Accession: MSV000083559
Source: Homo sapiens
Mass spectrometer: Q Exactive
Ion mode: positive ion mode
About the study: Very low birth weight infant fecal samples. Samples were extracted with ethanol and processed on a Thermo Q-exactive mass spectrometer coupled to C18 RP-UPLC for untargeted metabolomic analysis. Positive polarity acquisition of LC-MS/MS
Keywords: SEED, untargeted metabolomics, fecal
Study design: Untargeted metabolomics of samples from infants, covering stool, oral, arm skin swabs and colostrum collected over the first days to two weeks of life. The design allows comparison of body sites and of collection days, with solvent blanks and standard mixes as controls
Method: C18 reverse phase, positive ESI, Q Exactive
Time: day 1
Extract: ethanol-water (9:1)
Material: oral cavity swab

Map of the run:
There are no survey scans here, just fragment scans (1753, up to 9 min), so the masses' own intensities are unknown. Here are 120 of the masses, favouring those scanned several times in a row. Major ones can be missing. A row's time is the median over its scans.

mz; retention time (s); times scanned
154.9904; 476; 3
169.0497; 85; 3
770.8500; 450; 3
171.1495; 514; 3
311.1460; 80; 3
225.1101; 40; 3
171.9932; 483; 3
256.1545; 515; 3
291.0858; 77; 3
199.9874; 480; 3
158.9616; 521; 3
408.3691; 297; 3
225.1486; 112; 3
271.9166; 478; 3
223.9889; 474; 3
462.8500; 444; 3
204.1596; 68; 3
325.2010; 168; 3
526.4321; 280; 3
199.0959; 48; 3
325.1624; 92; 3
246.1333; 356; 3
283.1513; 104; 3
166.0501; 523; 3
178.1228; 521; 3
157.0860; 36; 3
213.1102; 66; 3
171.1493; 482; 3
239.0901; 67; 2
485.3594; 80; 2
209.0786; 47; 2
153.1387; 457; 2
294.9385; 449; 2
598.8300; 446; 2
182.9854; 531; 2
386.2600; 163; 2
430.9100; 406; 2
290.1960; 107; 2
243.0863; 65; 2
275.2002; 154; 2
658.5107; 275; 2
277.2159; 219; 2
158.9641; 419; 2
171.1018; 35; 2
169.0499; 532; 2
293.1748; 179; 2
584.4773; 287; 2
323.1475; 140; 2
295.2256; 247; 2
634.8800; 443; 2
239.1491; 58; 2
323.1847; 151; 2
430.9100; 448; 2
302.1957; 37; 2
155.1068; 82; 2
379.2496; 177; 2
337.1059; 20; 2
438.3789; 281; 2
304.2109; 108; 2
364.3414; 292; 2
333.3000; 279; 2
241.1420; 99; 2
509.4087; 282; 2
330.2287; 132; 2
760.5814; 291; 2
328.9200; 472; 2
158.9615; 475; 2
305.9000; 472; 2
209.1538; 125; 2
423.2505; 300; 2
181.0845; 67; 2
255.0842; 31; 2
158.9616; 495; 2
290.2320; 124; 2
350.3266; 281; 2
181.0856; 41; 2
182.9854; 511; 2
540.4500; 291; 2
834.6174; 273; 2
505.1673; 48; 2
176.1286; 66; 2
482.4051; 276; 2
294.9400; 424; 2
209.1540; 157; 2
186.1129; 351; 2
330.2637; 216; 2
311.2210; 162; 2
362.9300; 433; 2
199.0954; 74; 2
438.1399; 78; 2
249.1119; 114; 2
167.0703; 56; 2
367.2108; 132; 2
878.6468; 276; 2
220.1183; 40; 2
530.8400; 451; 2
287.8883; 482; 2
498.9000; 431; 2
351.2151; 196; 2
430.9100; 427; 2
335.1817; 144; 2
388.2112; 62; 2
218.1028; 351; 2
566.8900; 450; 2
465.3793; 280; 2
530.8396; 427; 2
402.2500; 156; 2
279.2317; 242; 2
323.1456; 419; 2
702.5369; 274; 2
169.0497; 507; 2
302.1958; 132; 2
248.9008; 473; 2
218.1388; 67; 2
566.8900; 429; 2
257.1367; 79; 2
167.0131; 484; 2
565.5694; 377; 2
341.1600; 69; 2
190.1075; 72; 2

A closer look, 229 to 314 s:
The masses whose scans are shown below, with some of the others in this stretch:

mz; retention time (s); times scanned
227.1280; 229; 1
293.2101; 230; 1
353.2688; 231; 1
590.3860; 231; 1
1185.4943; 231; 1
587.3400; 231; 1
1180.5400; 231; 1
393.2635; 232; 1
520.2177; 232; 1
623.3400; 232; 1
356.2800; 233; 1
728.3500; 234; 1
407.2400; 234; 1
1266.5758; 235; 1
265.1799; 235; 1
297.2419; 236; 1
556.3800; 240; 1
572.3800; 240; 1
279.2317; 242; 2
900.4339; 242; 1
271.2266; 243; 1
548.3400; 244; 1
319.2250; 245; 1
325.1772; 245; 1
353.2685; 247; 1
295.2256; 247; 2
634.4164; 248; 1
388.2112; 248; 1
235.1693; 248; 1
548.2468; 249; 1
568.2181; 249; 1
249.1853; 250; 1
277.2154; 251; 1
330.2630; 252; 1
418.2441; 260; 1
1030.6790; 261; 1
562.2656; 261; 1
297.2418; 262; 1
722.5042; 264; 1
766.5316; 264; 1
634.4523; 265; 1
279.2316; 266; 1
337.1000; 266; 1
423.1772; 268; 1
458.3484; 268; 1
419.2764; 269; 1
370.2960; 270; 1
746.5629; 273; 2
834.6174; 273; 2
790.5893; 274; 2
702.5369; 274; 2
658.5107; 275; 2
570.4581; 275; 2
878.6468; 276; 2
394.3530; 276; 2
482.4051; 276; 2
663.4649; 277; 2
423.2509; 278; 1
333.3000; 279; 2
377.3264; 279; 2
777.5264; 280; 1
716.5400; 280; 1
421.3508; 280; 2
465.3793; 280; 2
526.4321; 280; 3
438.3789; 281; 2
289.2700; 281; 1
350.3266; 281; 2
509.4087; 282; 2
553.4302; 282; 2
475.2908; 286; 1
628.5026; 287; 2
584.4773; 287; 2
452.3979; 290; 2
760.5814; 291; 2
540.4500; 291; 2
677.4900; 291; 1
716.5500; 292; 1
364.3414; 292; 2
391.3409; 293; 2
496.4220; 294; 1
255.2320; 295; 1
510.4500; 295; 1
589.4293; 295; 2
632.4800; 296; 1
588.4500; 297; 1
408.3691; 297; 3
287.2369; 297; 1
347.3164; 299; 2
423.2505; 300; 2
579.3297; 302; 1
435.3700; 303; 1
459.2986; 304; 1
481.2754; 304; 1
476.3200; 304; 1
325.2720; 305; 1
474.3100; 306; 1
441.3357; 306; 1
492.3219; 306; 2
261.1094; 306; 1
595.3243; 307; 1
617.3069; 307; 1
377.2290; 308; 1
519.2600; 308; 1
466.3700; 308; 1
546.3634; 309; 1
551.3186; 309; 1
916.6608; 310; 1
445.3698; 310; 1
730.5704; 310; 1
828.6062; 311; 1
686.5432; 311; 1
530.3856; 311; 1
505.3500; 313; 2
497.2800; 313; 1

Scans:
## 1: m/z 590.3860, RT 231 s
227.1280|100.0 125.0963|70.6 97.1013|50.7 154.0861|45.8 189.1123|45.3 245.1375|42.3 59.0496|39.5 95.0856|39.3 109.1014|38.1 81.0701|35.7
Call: Small ions: 109.1014 C8H13+, 97.1013 C7H13+, 95.0856 C7H11+, 81.0701 C6H9+, 59.0496 C3H7O+. Ranked ion formulas (unconfirmed): C37H52NO5+, score 0.25.

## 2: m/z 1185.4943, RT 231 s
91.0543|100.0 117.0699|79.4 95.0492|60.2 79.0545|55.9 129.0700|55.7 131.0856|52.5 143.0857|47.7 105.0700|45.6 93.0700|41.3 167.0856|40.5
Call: Small ions: 143.0857 C11H11+, 131.0856 C10H11+, 129.0700 C10H9+, 117.0699 C9H9+, 105.0700 C8H9+, 93.0700 C7H9+, 91.0543 C7H7+, 79.0545 C6H7+. Commonly read as 91.0543 (benzyl or tropylium), though other structures fit.

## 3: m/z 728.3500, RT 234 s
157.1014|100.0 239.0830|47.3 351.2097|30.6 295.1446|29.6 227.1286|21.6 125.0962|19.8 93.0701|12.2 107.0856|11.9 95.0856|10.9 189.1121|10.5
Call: Small ions: 157.1014 C12H13+, 107.0856 C8H11+, 95.0856 C7H11+, 93.0701 C7H9+.

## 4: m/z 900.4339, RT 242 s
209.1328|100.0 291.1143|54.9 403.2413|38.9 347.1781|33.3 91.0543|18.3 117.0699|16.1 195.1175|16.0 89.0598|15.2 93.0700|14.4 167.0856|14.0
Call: Small ions: 117.0699 C9H9+, 93.0700 C7H9+, 91.0543 C7H7+, 89.0598 C4H9O2+. Commonly read as 91.0543 (benzyl or tropylium), 89.0598 (polyethylene glycol unit), though other structures fit.

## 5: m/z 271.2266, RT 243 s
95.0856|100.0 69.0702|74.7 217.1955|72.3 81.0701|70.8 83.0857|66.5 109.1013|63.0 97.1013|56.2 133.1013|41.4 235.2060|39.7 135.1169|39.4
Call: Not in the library, but it fragments like 12-Hydroxy lauric acid (O=C(O)CCCCCCCCCCCO) offset by +54.0470 = +C4H6. Ion C16H31O3+, neutral C16H30O3. The link is tentative.
Assigned peaks: m/z 69.0702 C5H9+; m/z 81.0701 C6H9+; m/z 83.0857 C6H11+; m/z 95.0856 C7H11+; m/z 97.1013 C7H13+; m/z 109.1013 C8H13+; m/z 133.1013 C10H13+; m/z 135.1169 C10H15+; m/z 217.1955 C16H25+ (loss of 3 H2O); m/z 235.2060 C16H27O+ (loss of 2 H2O)

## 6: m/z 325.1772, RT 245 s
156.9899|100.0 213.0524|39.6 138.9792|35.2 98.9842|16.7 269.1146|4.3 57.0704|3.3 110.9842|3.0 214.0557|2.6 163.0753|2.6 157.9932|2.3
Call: C14H30O6P+; most likely C14H29O6P as [M+H]+. No structure assigned. Estimated probability 0.90. Likely class: Organic phosphonic acids and derivatives.
Assigned peaks: m/z 98.9842 H4O4P+; m/z 138.9792 C2H4O5P+; m/z 156.9899 C2H6O6P+; m/z 213.0524 C6H14O6P+; m/z 269.1146 C10H22O6P+ (loss of C4H8)

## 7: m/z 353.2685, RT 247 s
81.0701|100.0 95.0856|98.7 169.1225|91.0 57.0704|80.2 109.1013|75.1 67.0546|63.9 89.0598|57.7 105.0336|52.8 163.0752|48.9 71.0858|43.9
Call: The ion is C21H37O4+. Estimated probability 1.00.
Assigned peaks: m/z 57.0704 C4H9+; m/z 67.0546 C5H7+; m/z 71.0858 C5H11+; m/z 81.0701 C6H9+; m/z 95.0856 C7H11+; m/z 105.0336 C7H5O+; m/z 109.1013 C8H13+; m/z 163.0752 C10H11O2+; m/z 169.1225 C10H17O2+

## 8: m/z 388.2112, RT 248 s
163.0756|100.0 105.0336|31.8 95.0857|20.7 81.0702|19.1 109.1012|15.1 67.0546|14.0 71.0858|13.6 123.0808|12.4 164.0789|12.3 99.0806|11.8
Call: The ion is C22H30NO5+. Estimated probability 0.98.
Assigned peaks: m/z 67.0546 C5H7+; m/z 71.0858 C5H11+; m/z 81.0702 C6H9+; m/z 95.0857 C7H11+; m/z 99.0806 C6H11O+; m/z 105.0336 C7H5O+; m/z 109.1012 C8H13+; m/z 163.0756 C10H11O2+

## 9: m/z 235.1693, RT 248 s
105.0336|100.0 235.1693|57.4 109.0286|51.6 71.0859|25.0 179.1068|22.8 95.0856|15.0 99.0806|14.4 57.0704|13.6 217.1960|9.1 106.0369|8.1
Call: C15H23O2+; most likely C15H22O2 as [M+H]+. No structure assigned. Estimated probability 0.96.
Assigned peaks: m/z 57.0704 C4H9+; m/z 71.0859 C5H11+; m/z 95.0856 C7H11+; m/z 99.0806 C6H11O+; m/z 105.0336 C7H5O+; m/z 109.0286 C6H5O2+; m/z 179.1068 C11H15O2+ (loss of C4H8); m/z 235.1693 C15H23O2+ precursor

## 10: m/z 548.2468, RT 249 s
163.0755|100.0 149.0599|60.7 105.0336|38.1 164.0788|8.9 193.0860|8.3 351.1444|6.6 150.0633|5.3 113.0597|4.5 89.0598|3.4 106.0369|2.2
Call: C28H38NO10+; most likely C28H34O10 as [M+NH4]+. No structure assigned. Estimated probability 0.97. Likely class: Benzene and substituted derivatives.
Assigned peaks: m/z 105.0336 C7H5O+; m/z 113.0597 C6H9O2+; m/z 149.0599 C9H9O2+; m/z 163.0755 C10H11O2+; m/z 193.0860 C11H13O3+; m/z 351.1444 C18H23O7+

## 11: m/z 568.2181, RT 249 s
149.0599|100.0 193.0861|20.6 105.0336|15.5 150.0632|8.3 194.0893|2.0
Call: C30H34NO10+; most likely C30H30O10 as [M+NH4]+. No structure assigned. Estimated probability 0.99.
Assigned peaks: m/z 105.0336 C7H5O+; m/z 149.0599 C9H9O2+; m/z 193.0861 C11H13O3+
Candidates for C30H30O10 [M+NH4]+, with the chance of each: 19% O=C(OCCOCCOC(=O)c1ccccc1C(=O)OCCOCCOC(=O)c1ccccc1)c1ccccc1 (in silico); 81% something else

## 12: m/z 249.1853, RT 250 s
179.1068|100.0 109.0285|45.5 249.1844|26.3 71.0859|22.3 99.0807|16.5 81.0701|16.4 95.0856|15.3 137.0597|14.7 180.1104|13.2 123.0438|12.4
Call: The ion is C16H25O2+. Estimated probability 0.99.
Assigned peaks: m/z 71.0859 C5H11+; m/z 81.0701 C6H9+; m/z 95.0856 C7H11+; m/z 99.0807 C6H11O+; m/z 109.0285 C6H5O2+; m/z 123.0438 C7H7O2+; m/z 137.0597 C8H9O2+; m/z 179.1068 C11H15O2+ (loss of C5H10); m/z 249.1844 C16H25O2+ precursor

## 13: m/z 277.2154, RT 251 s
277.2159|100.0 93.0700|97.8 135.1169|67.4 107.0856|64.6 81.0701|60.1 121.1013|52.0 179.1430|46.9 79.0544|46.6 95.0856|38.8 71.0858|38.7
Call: The ion is C18H29O2+. Estimated probability 1.00.
Assigned peaks: m/z 71.0858 C5H11+; m/z 79.0544 C6H7+; m/z 81.0701 C6H9+; m/z 93.0700 C7H9+; m/z 95.0856 C7H11+; m/z 107.0856 C8H11+; m/z 121.1013 C9H13+; m/z 135.1169 C10H15+; m/z 179.1430 C12H19O+ (loss of C6H10O); m/z 277.2159 C18H29O2+ precursor

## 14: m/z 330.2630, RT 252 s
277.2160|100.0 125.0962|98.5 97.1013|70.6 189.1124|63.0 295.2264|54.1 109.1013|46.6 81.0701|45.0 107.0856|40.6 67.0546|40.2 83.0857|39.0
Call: C18H36NO4+; most likely C18H32O4 as [M+NH4]+. No structure assigned. Estimated probability 0.99.
Assigned peaks: m/z 67.0546 C5H7+; m/z 81.0701 C6H9+; m/z 83.0857 C6H11+; m/z 97.1013 C7H13+; m/z 107.0856 C8H11+; m/z 109.1013 C8H13+; m/z 125.0962 C8H13O+; m/z 189.1124 C9H17O4+; m/z 277.2160 C18H29O2+ (loss of 2 H2O + NH3); m/z 295.2264 C18H31O3+ (loss of H2O + NH3)

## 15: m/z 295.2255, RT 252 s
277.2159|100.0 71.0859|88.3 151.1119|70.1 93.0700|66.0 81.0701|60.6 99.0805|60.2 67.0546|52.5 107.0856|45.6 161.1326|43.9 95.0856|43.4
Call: Appears at about the same time as scan 14, and the two masses fit one molecule, C18H32O4, as [M+NH4]+ there and [M+H-H2O]+ here. The ion is then C18H31O3+.
Assigned peaks: m/z 67.0546 C5H7+; m/z 71.0859 C5H11+; m/z 81.0701 C6H9+; m/z 93.0700 C7H9+; m/z 95.0856 C7H11+; m/z 99.0805 C6H11O+; m/z 107.0856 C8H11+; m/z 151.1119 C10H15O+; m/z 161.1326 C12H17+; m/z 277.2159 C18H29O2+ (loss of H2O)

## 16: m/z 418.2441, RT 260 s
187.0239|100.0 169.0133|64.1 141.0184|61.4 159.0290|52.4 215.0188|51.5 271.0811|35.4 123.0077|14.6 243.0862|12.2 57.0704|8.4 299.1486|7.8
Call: C20H36NO8+; most likely C20H32O8 as [M+NH4]+. No structure assigned. Estimated probability 0.98.
Assigned peaks: m/z 57.0704 C4H9+; m/z 141.0184 C6H5O4+; m/z 159.0290 C6H7O5+; m/z 169.0133 C7H5O5+; m/z 187.0239 C7H7O6+; m/z 215.0188 C8H7O7+; m/z 243.0862 C11H15O6+; m/z 299.1486 C15H23O6+

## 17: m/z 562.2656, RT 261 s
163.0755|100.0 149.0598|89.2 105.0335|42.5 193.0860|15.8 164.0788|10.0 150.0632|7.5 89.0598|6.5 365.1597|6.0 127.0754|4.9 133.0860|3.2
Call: C29H40NO10+; most likely C29H36O10 as [M+NH4]+. No structure assigned. Estimated probability 0.90. Likely class: Benzene and substituted derivatives.
Assigned peaks: m/z 89.0598 C4H9O2+; m/z 105.0335 C7H5O+; m/z 127.0754 C7H11O2+; m/z 149.0598 C9H9O2+; m/z 163.0755 C10H11O2+; m/z 193.0860 C11H13O3+; m/z 365.1597 C19H25O7+

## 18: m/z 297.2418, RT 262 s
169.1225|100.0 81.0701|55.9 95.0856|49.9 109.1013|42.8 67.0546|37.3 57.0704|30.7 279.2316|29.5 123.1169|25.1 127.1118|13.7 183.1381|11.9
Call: The ion is C18H33O3+. Estimated probability 1.00.
Assigned peaks: m/z 57.0704 C4H9+; m/z 67.0546 C5H7+; m/z 81.0701 C6H9+; m/z 95.0856 C7H11+; m/z 109.1013 C8H13+; m/z 123.1169 C9H15+; m/z 127.1118 C8H15O+; m/z 169.1225 C10H17O2+; m/z 183.1381 C11H19O2+; m/z 279.2316 C18H31O2+ (loss of H2O)

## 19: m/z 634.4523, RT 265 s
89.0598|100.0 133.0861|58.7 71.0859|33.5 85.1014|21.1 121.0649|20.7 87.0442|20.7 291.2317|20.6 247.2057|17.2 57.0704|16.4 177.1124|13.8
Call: Neutral formula C33H60O10 ([M+NH4]+); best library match Nonoxynol-9, SMILES CCCCCCCCCc1ccc(OCCOCCOCCOCCOCCOCCOCCOCCOCCO)cc1.
Assigned peaks: m/z 57.0704 C4H9+ from *CCCC; m/z 71.0859 C5H11+ from *CCCCC; m/z 85.1014 C6H13+ from *CCCCCC; m/z 87.0442 C4H7O2+; m/z 89.0598 C4H9O2+ from *CCOCCO; m/z 121.0649 C8H9O+; m/z 133.0861 C6H13O3+ from *CCOCCOCCO; m/z 177.1124 C8H17O4+ from *CCOCCOCCOCCO; m/z 247.2057 C17H27O+ from *CCOc1ccc(CCCCCCCCC)cc1; m/z 291.2317 C19H31O2+ from *CCOCCOc1ccc(CCCCCCCCC)cc1

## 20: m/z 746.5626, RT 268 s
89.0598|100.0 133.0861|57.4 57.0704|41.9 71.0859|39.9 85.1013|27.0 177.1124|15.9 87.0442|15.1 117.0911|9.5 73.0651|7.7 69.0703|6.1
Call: C37H80NO13+; most likely C37H76O13 as [M+NH4]+. No structure assigned. Estimated probability 0.98. Likely class: Organooxygen compounds.
Assigned peaks: m/z 57.0704 C4H9+; m/z 69.0703 C5H9+; m/z 71.0859 C5H11+; m/z 73.0651 C4H9O+; m/z 85.1013 C6H13+; m/z 87.0442 C4H7O2+; m/z 89.0598 C4H9O2+; m/z 117.0911 C6H13O2+; m/z 133.0861 C6H13O3+; m/z 177.1124 C8H17O4+

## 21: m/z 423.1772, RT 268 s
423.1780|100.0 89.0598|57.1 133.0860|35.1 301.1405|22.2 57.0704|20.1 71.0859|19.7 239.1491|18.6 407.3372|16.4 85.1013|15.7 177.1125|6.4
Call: C23H28NaO6+; most likely C23H28O6 as [M+Na]+. No structure assigned. Estimated probability 0.81. Likely class: Benzene and substituted derivatives. This ion alone may not settle the call.
Assigned peaks: m/z 57.0704 C4H9+; m/z 71.0859 C5H11+; m/z 85.1013 C6H13+; m/z 301.1405 C16H22NaO4+; m/z 423.1780 C23H28NaO6+ precursor

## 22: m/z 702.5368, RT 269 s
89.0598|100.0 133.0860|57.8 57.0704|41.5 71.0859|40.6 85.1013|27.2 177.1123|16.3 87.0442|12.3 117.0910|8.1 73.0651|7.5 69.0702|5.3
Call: C35H76NO12+; most likely C35H72O12 as [M+NH4]+. No structure assigned. Estimated probability 0.96. Likely class: Organooxygen compounds.
Assigned peaks: m/z 57.0704 C4H9+; m/z 69.0702 C5H9+; m/z 71.0859 C5H11+; m/z 73.0651 C4H9O+; m/z 85.1013 C6H13+; m/z 87.0442 C4H7O2+; m/z 89.0598 C4H9O2+; m/z 117.0910 C6H13O2+; m/z 133.0860 C6H13O3+; m/z 177.1123 C8H17O4+

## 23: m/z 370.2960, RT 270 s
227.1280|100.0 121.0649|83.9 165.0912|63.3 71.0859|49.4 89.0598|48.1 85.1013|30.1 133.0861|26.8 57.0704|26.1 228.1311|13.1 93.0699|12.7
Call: C21H40NO4+; most likely C21H36O4 as [M+NH4]+. No structure assigned. Estimated probability 0.96. Likely class: Phenol ethers.
Assigned peaks: m/z 57.0704 C4H9+; m/z 71.0859 C5H11+; m/z 85.1013 C6H13+; m/z 93.0699 C7H9+; m/z 121.0649 C8H9O+; m/z 165.0912 C10H13O2+; m/z 227.1280 C12H19O4+

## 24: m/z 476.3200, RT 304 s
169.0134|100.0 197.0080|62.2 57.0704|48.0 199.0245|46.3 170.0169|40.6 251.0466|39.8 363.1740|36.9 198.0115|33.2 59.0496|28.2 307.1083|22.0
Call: Small ions: 59.0496 C3H7O+, 57.0704 C4H9+.

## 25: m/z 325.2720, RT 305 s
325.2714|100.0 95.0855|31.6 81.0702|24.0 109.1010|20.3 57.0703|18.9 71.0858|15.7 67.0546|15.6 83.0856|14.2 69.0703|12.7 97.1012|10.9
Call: Ranked ion formulas (unconfirmed): C20H37O3+, score 0.85. Assuming C20H37O3+: assigned ions: 109.1010 C8H13+, 97.1012 C7H13+, 95.0855 C7H11+, 83.0856 C6H11+, 81.0702 C6H9+, 71.0858 C5H11+, 69.0703 C5H9+, 67.0546 C5H7+, 57.0703 C4H9+.

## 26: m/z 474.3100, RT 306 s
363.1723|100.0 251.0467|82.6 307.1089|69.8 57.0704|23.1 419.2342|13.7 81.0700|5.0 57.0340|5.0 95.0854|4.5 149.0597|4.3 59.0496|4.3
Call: Small ions: 81.0700 C6H9+, 57.0704 C4H9+, 57.0340 C3H5O+.

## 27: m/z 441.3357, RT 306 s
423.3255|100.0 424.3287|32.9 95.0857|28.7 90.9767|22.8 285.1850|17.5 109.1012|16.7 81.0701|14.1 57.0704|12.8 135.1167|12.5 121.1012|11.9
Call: C29H45O3+; most likely C29H44O3 as [M+H]+. No structure assigned. Estimated probability 0.85.
Assigned peaks: m/z 57.0704 C4H9+; m/z 81.0701 C6H9+; m/z 95.0857 C7H11+; m/z 109.1012 C8H13+; m/z 121.1012 C9H13+; m/z 135.1167 C10H15+; m/z 285.1850 C19H25O2+; m/z 423.3255 C29H43O2+ (loss of H2O)

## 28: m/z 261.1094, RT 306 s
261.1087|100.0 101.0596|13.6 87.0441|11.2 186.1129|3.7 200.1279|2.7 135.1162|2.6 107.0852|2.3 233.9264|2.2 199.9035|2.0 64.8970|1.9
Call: Small ions: 135.1162 C10H15+, 107.0852 C8H11+, 87.0441 C4H7O2+. Ranked ion formulas (unconfirmed): C10H17N2O6+, score 0.12.

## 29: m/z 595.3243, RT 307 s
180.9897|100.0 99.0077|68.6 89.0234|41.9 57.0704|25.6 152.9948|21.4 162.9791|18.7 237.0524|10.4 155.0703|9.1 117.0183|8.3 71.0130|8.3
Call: Ion formula probably C28H52O11P+. Estimated probability 0.65.
Assigned peaks: m/z 57.0704 C4H9+; m/z 71.0130 C3H3O2+; m/z 89.0234 C3H5O3+; m/z 99.0077 C4H3O3+; m/z 117.0183 C4H5O4+; m/z 152.9948 C3H6O5P+; m/z 155.0703 C8H11O3+; m/z 162.9791 C4H4O5P+; m/z 180.9897 C4H6O6P+; m/z 237.0524 C8H14O6P+

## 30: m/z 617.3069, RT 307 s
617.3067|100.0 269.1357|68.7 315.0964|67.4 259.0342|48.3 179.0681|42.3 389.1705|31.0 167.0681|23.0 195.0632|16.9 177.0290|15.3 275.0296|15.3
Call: Unknown.

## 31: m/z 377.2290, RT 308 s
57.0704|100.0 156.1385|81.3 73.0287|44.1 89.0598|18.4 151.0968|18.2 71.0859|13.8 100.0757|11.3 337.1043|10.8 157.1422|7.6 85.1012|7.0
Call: Ion formula probably C29H29+. Possibly formed in the source. Some main peaks are unassigned, so the spectrum may be mixed.

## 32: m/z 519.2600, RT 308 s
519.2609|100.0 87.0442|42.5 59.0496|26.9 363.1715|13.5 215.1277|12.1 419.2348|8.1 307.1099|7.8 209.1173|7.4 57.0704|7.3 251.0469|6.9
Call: Small ions: 87.0442 C4H7O2+, 59.0496 C3H7O+, 57.0704 C4H9+.

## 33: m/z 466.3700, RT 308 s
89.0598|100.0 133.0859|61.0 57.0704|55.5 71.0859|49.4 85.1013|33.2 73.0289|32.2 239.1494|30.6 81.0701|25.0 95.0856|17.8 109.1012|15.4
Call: Small ions: 109.1012 C8H13+, 95.0856 C7H11+, 89.0598 C4H9O2+, 85.1013 C6H13+, 81.0701 C6H9+, 73.0289 C3H5O2+, 71.0859 C5H11+, 57.0704 C4H9+. Commonly read as 89.0598 (polyethylene glycol unit), though other structures fit.

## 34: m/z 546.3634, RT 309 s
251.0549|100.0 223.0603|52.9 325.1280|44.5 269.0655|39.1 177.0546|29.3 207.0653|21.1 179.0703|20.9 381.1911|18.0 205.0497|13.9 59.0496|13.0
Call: C28H52NO9+; most likely C28H48O9 as [M+NH4]+. No structure assigned. Estimated probability 0.88.
Assigned peaks: m/z 59.0496 C3H7O+; m/z 177.0546 C10H9O3+; m/z 179.0703 C10H11O3+; m/z 205.0497 C11H9O4+; m/z 207.0653 C11H11O4+; m/z 223.0603 C11H11O5+; m/z 251.0549 C12H11O6+; m/z 269.0655 C12H13O7+

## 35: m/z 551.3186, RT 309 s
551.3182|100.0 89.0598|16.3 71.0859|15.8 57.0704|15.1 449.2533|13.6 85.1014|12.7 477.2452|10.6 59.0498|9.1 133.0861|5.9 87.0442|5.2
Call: Comes out with scan 34, and the two masses fit one molecule, C28H48O9, as [M+NH4]+ there and [M+Na]+ here. The ion is then C28H48NaO9+.
Assigned peaks: m/z 57.0704 C4H9+; m/z 59.0498 C3H7O+; m/z 71.0859 C5H11+; m/z 85.1014 C6H13+; m/z 87.0442 C4H7O2+; m/z 89.0598 C4H9O2+; m/z 133.0861 C6H13O3+; m/z 477.2452 C24H38NaO8+ (loss of C4H10O); m/z 551.3182 C28H48NaO9+ precursor

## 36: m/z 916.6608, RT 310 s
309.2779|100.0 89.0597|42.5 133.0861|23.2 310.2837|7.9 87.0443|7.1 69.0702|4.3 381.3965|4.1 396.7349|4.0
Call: [M+NH4]+ of C46H90O16; probably CCCCCCCCC=CCCCCCCCC(=O)OCCOCCOCCOCCOCCOCCOCCOCCOCCOCCOCCOCCOCCOCCO or a near isomer. Estimated probability 0.73.
Assigned peaks: m/z 69.0702 C5H9+; m/z 87.0443 C4H7O2+; m/z 89.0597 C4H9O2+; m/z 133.0861 C6H13O3+; m/z 309.2779 C20H37O2+

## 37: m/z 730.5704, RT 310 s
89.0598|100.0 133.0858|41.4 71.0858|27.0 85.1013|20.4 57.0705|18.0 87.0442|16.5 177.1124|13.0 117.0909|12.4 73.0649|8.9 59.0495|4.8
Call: [M+NH4]+ of C37H76O12; a weak lead is CCCCCCCCCCCCCCCOCCOCCOCCOCCOCCOCCOCCOCCOCCOCCOCCO or something close to it. Estimated probability 0.50.
Assigned peaks: m/z 57.0705 C4H9+; m/z 59.0495 C3H7O+; m/z 71.0858 C5H11+; m/z 73.0649 C4H9O+; m/z 85.1013 C6H13+; m/z 87.0442 C4H7O2+; m/z 89.0598 C4H9O2+; m/z 117.0909 C6H13O2+; m/z 133.0858 C6H13O3+; m/z 177.1124 C8H17O4+

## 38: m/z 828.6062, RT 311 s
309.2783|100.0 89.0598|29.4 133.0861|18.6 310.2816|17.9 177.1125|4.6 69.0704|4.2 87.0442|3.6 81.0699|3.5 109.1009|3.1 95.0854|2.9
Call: [M+NH4]+ of C42H82O14; a weak lead is CCCCCCCCC=CCCCCCCCC(=O)OCCOCCOCCOCCOCCOCCOCCOCCOCCOCCOCCOCCO or something close to it. Estimated probability 0.69.
Assigned peaks: m/z 69.0704 C5H9+; m/z 89.0598 C4H9O2+; m/z 133.0861 C6H13O3+; m/z 177.1125 C8H17O4+; m/z 309.2783 C20H37O2+

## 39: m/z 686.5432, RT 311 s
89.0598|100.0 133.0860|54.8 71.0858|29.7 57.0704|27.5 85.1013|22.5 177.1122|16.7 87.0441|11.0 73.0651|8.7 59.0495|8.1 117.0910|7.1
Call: [M+NH4]+ of C35H72O11; a weak lead is CCCCCCCCCCCCCCCOCCOCCOCCOCCOCCOCCOCCOCCOCCOCCO or something close to it. Estimated probability 0.53. Likely class: Organooxygen compounds.
Assigned peaks: m/z 57.0704 C4H9+; m/z 59.0495 C3H7O+; m/z 71.0858 C5H11+; m/z 73.0651 C4H9O+; m/z 85.1013 C6H13+; m/z 87.0441 C4H7O2+; m/z 89.0598 C4H9O2+; m/z 117.0910 C6H13O2+; m/z 133.0860 C6H13O3+; m/z 177.1122 C8H17O4+
Candidates for C35H72O11 [M+NH4]+, with the chance of each: 40% CCCCCCCCCCCCCCCOCCOCCOCCOCCOCCOCCOCCOCCOCCOCCO; 60% something else

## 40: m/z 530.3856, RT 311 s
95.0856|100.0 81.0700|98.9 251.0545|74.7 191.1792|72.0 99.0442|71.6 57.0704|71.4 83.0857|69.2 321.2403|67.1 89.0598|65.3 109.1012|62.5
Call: Ion formula probably C32H52NO5+. This ion alone may not settle the call. Estimated probability 0.58.
Assigned peaks: m/z 57.0704 C4H9+; m/z 81.0700 C6H9+; m/z 83.0857 C6H11+; m/z 95.0856 C7H11+; m/z 99.0442 C5H7O2+; m/z 109.1012 C8H13+; m/z 191.1792 C14H23+

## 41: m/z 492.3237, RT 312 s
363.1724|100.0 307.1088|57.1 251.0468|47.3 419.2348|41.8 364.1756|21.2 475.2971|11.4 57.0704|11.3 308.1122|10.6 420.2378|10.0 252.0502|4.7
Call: Tentatively bis(2,4-ditert-butylphenyl) hydrogen phosphate, CC(C)(C)c1ccc(OP(=O)(O)Oc2ccc(C(C)(C)C)cc2C(C)(C)C)c(C(C)(C)C)c1 (C28H43O4P, [M+NH4]+). Estimated probability 0.64. Likely class: Organic phosphoric acids and derivatives.
Assigned peaks: m/z 57.0704 C4H9+; m/z 251.0468 C12H12O4P+; m/z 307.1088 C16H20O4P+; m/z 363.1724 C20H28O4P+; m/z 419.2348 C24H36O4P+ (loss of C4H11N); m/z 475.2971 C28H44O4P+ (loss of NH3)
Candidates for C28H43O4P [M+NH4]+, with the chance of each: 64% bis(2,4-ditert-butylphenyl) hydrogen phosphate, CC(C)(C)c1ccc(OP(=O)(O)Oc2ccc(C(C)(C)C)cc2C(C)(C)C)c(C(C)(C)C)c1; 4% bis(2,6-ditert-butylphenyl) hydrogen phosphate, CC(C)(C)c1cccc(C(C)(C)C)c1OP(=O)(O)Oc1c(C(C)(C)C)cccc1C(C)(C)C; 3% bis(3,5-ditert-butylphenyl) hydrogen phosphate, CC(C)(C)c1cc(OP(=O)(O)Oc2cc(C(C)(C)C)cc(C(C)(C)C)c2)cc(C(C)(C)C)c1; 29% something else

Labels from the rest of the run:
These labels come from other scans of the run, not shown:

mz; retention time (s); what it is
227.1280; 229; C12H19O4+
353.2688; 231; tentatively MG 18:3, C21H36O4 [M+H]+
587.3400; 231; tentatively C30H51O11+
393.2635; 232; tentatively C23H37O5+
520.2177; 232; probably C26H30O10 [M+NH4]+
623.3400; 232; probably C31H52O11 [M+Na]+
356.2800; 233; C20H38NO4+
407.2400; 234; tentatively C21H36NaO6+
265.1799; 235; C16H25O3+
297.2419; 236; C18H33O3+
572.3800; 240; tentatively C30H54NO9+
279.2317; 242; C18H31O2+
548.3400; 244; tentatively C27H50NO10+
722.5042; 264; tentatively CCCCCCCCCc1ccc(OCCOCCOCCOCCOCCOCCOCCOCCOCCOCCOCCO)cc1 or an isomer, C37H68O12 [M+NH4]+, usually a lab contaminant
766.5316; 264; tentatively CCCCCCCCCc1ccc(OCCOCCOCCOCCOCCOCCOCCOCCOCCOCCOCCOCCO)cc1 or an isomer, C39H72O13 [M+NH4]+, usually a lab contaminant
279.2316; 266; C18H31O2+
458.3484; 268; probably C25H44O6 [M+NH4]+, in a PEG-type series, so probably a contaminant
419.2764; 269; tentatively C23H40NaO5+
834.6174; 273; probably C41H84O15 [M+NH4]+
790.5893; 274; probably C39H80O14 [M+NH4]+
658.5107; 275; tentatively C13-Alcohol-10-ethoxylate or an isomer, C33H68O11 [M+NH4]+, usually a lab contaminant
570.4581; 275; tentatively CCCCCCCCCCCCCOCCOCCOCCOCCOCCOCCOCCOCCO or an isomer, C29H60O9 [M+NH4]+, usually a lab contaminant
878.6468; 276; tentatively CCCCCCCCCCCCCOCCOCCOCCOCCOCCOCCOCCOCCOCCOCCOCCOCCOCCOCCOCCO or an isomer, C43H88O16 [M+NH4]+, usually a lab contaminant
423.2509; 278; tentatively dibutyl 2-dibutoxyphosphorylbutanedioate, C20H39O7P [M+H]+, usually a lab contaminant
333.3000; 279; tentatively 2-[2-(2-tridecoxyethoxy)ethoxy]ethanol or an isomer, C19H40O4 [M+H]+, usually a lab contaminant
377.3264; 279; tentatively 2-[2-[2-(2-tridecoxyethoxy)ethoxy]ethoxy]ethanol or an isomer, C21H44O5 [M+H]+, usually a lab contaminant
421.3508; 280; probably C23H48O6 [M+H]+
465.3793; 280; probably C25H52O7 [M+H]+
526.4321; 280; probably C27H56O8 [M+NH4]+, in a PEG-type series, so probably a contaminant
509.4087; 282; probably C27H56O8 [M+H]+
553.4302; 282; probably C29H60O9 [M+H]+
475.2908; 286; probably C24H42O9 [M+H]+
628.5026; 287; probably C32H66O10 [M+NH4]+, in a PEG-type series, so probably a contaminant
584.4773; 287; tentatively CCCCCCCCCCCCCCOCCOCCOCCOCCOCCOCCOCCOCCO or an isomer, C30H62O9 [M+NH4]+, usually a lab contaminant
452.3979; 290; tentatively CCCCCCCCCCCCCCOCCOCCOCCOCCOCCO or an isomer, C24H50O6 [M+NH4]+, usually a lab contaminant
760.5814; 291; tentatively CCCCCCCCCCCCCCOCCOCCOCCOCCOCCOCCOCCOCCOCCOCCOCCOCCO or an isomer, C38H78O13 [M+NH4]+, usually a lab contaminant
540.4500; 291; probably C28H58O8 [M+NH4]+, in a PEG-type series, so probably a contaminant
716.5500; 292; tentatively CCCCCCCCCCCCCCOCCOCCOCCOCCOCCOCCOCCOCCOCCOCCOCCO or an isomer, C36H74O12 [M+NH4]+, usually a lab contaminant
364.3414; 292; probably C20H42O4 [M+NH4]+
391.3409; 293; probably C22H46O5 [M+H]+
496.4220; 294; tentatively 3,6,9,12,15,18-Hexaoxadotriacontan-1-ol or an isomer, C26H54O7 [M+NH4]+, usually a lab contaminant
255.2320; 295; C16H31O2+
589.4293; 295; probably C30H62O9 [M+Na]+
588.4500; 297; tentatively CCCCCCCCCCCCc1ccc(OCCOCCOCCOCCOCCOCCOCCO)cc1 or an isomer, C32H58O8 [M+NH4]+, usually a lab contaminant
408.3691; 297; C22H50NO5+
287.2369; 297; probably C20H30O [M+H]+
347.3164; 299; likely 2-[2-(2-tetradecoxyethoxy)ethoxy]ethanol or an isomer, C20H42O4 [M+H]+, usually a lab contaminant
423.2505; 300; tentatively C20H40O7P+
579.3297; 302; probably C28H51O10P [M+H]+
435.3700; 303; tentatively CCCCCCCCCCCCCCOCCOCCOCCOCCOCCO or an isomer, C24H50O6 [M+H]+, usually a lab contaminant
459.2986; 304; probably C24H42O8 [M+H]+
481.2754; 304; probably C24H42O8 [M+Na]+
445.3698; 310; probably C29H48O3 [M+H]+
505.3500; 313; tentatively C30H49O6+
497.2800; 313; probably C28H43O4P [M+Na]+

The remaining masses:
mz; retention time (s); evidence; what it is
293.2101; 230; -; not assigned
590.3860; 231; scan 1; not assigned
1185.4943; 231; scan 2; not assigned
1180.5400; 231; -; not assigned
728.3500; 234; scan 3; not assigned
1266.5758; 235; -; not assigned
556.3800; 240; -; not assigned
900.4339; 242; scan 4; not assigned
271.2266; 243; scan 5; C16H31O3+
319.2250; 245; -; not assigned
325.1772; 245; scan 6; probably C14H29O6P [M+H]+
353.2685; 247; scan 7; C21H37O4+
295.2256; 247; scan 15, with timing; probably [M+H-H2O]+ of the molecule that gives 330.2630 (C18H32O4)
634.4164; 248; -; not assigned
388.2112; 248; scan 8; C22H30NO5+
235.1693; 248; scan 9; probably C15H22O2 [M+H]+
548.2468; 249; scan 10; probably C28H34O10 [M+NH4]+
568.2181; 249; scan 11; probably C30H30O10 [M+NH4]+
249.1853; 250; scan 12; C16H25O2+
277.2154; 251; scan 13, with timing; probably [M+H-2H2O]+ of the molecule that gives 330.2630 (C18H32O4)
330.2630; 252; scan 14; probably C18H32O4 [M+NH4]+
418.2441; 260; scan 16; probably C20H32O8 [M+NH4]+
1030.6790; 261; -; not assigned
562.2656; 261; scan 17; probably C29H36O10 [M+NH4]+
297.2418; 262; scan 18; C18H33O3+
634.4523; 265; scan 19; putatively Nonoxynol-9, C33H60O10 [M+NH4]+, usually a lab contaminant
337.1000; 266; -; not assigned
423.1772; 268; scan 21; probably C23H28O6 [M+Na]+
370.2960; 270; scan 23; probably C21H36O4 [M+NH4]+, in a PEG-type series, so probably a contaminant
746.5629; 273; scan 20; probably C37H76O13 [M+NH4]+
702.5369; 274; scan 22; probably C35H72O12 [M+NH4]+
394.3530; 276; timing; probably [M+NH4]+ of the molecule that gives 377.3264 (C21H44O5), usually a lab contaminant
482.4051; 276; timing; probably [M+NH4]+ of the molecule that gives 465.3793 (C25H52O7)
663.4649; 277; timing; probably [M+Na]+ of the molecule that gives 658.5107 (tentatively C13-Alcohol-10-ethoxylate or an isomer), usually a lab contaminant
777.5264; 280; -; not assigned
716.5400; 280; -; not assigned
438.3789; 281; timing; probably [M+NH4]+ of the molecule that gives 421.3508 (C23H48O6)
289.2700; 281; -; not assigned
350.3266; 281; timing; probably [M+NH4]+ of the molecule that gives 333.3000 (tentatively 2-[2-(2-tridecoxyethoxy)ethoxy]ethanol or an isomer), usually a lab contaminant
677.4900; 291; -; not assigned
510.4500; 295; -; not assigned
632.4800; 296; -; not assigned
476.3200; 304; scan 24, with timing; probably [M+NH4]+ of the molecule that gives 481.2754 (C24H42O8)
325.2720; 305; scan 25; not assigned
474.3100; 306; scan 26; not assigned
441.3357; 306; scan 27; probably C29H44O3 [M+H]+
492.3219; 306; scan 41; tentatively bis(2,4-ditert-butylphenyl) hydrogen phosphate, C28H43O4P [M+NH4]+, usually a lab contaminant
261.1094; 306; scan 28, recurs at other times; not assigned (perhaps background, or a peak's tail)
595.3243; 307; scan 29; tentatively C28H52O11P+
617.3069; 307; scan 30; not assigned
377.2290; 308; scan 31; tentatively C29H29+ (the spectrum may be mixed)
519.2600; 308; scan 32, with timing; probably [M+2Na-H]+ of the molecule that gives 492.3219 (C28H43O4P), usually a lab contaminant
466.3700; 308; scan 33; not assigned
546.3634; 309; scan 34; probably C28H48O9 [M+NH4]+
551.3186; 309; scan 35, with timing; probably [M+Na]+ of the molecule that gives 546.3634 (C28H48O9)
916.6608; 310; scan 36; likely CCCCCCCCC=CCCCCCCCC(=O)OCCOCCOCCOCCOCCOCCOCCOCCOCCOCCOCCOCCOCCOCCO or an isomer, C46H90O16 [M+NH4]+, usually a lab contaminant
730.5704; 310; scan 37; tentatively CCCCCCCCCCCCCCCOCCOCCOCCOCCOCCOCCOCCOCCOCCOCCOCCO or an isomer, C37H76O12 [M+NH4]+, usually a lab contaminant
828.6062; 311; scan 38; tentatively CCCCCCCCC=CCCCCCCCC(=O)OCCOCCOCCOCCOCCOCCOCCOCCOCCOCCOCCOCCO or an isomer, C42H82O14 [M+NH4]+, usually a lab contaminant
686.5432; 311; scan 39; tentatively CCCCCCCCCCCCCCCOCCOCCOCCOCCOCCOCCOCCOCCOCCOCCO or an isomer, C35H72O11 [M+NH4]+, usually a lab contaminant
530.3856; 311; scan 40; tentatively C32H52NO5+

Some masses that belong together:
- At 252 s, 3 masses probably come from one molecule, C18H32O4: 330.2630 [M+NH4]+, 295.2256 [M+H-H2O]+ and 277.2154 [M+H-2H2O]+.
- At 275 s, 2 masses probably come from one molecule, tentatively C13-Alcohol-10-ethoxylate or an isomer (C33H68O11), usually a lab contaminant: 658.5107 [M+NH4]+ and 663.4649 [M+Na]+.
- At 279 s, 2 masses probably come from one molecule, tentatively 2-[2-(2-tridecoxyethoxy)ethoxy]ethanol or an isomer (C19H40O4), usually a lab contaminant: 333.3000 [M+H]+ and 350.3266 [M+NH4]+.
- At 279 s, 2 masses probably come from one molecule, tentatively 2-[2-[2-(2-tridecoxyethoxy)ethoxy]ethoxy]ethanol or an isomer (C21H44O5), usually a lab contaminant: 377.3264 [M+H]+ and 394.3530 [M+NH4]+.
- At 280 s, 2 masses probably come from one molecule, C23H48O6: 421.3508 [M+H]+ and 438.3789 [M+NH4]+.
- At 280 s, 2 masses probably come from one molecule, C25H52O7: 465.3793 [M+H]+ and 482.4051 [M+NH4]+.
- At 304 s, 2 masses probably come from one molecule, C24H42O8: 481.2754 [M+Na]+ and 476.3200 [M+NH4]+.
- At 306 s, 2 masses probably come from one molecule, tentatively bis(2,4-ditert-butylphenyl) hydrogen phosphate (C28H43O4P), usually a lab contaminant: 492.3219 [M+NH4]+ and 519.2600 [M+2Na-H]+.
- At 309 s, 2 masses probably come from one molecule, C28H48O9: 546.3634 [M+NH4]+ and 551.3186 [M+Na]+.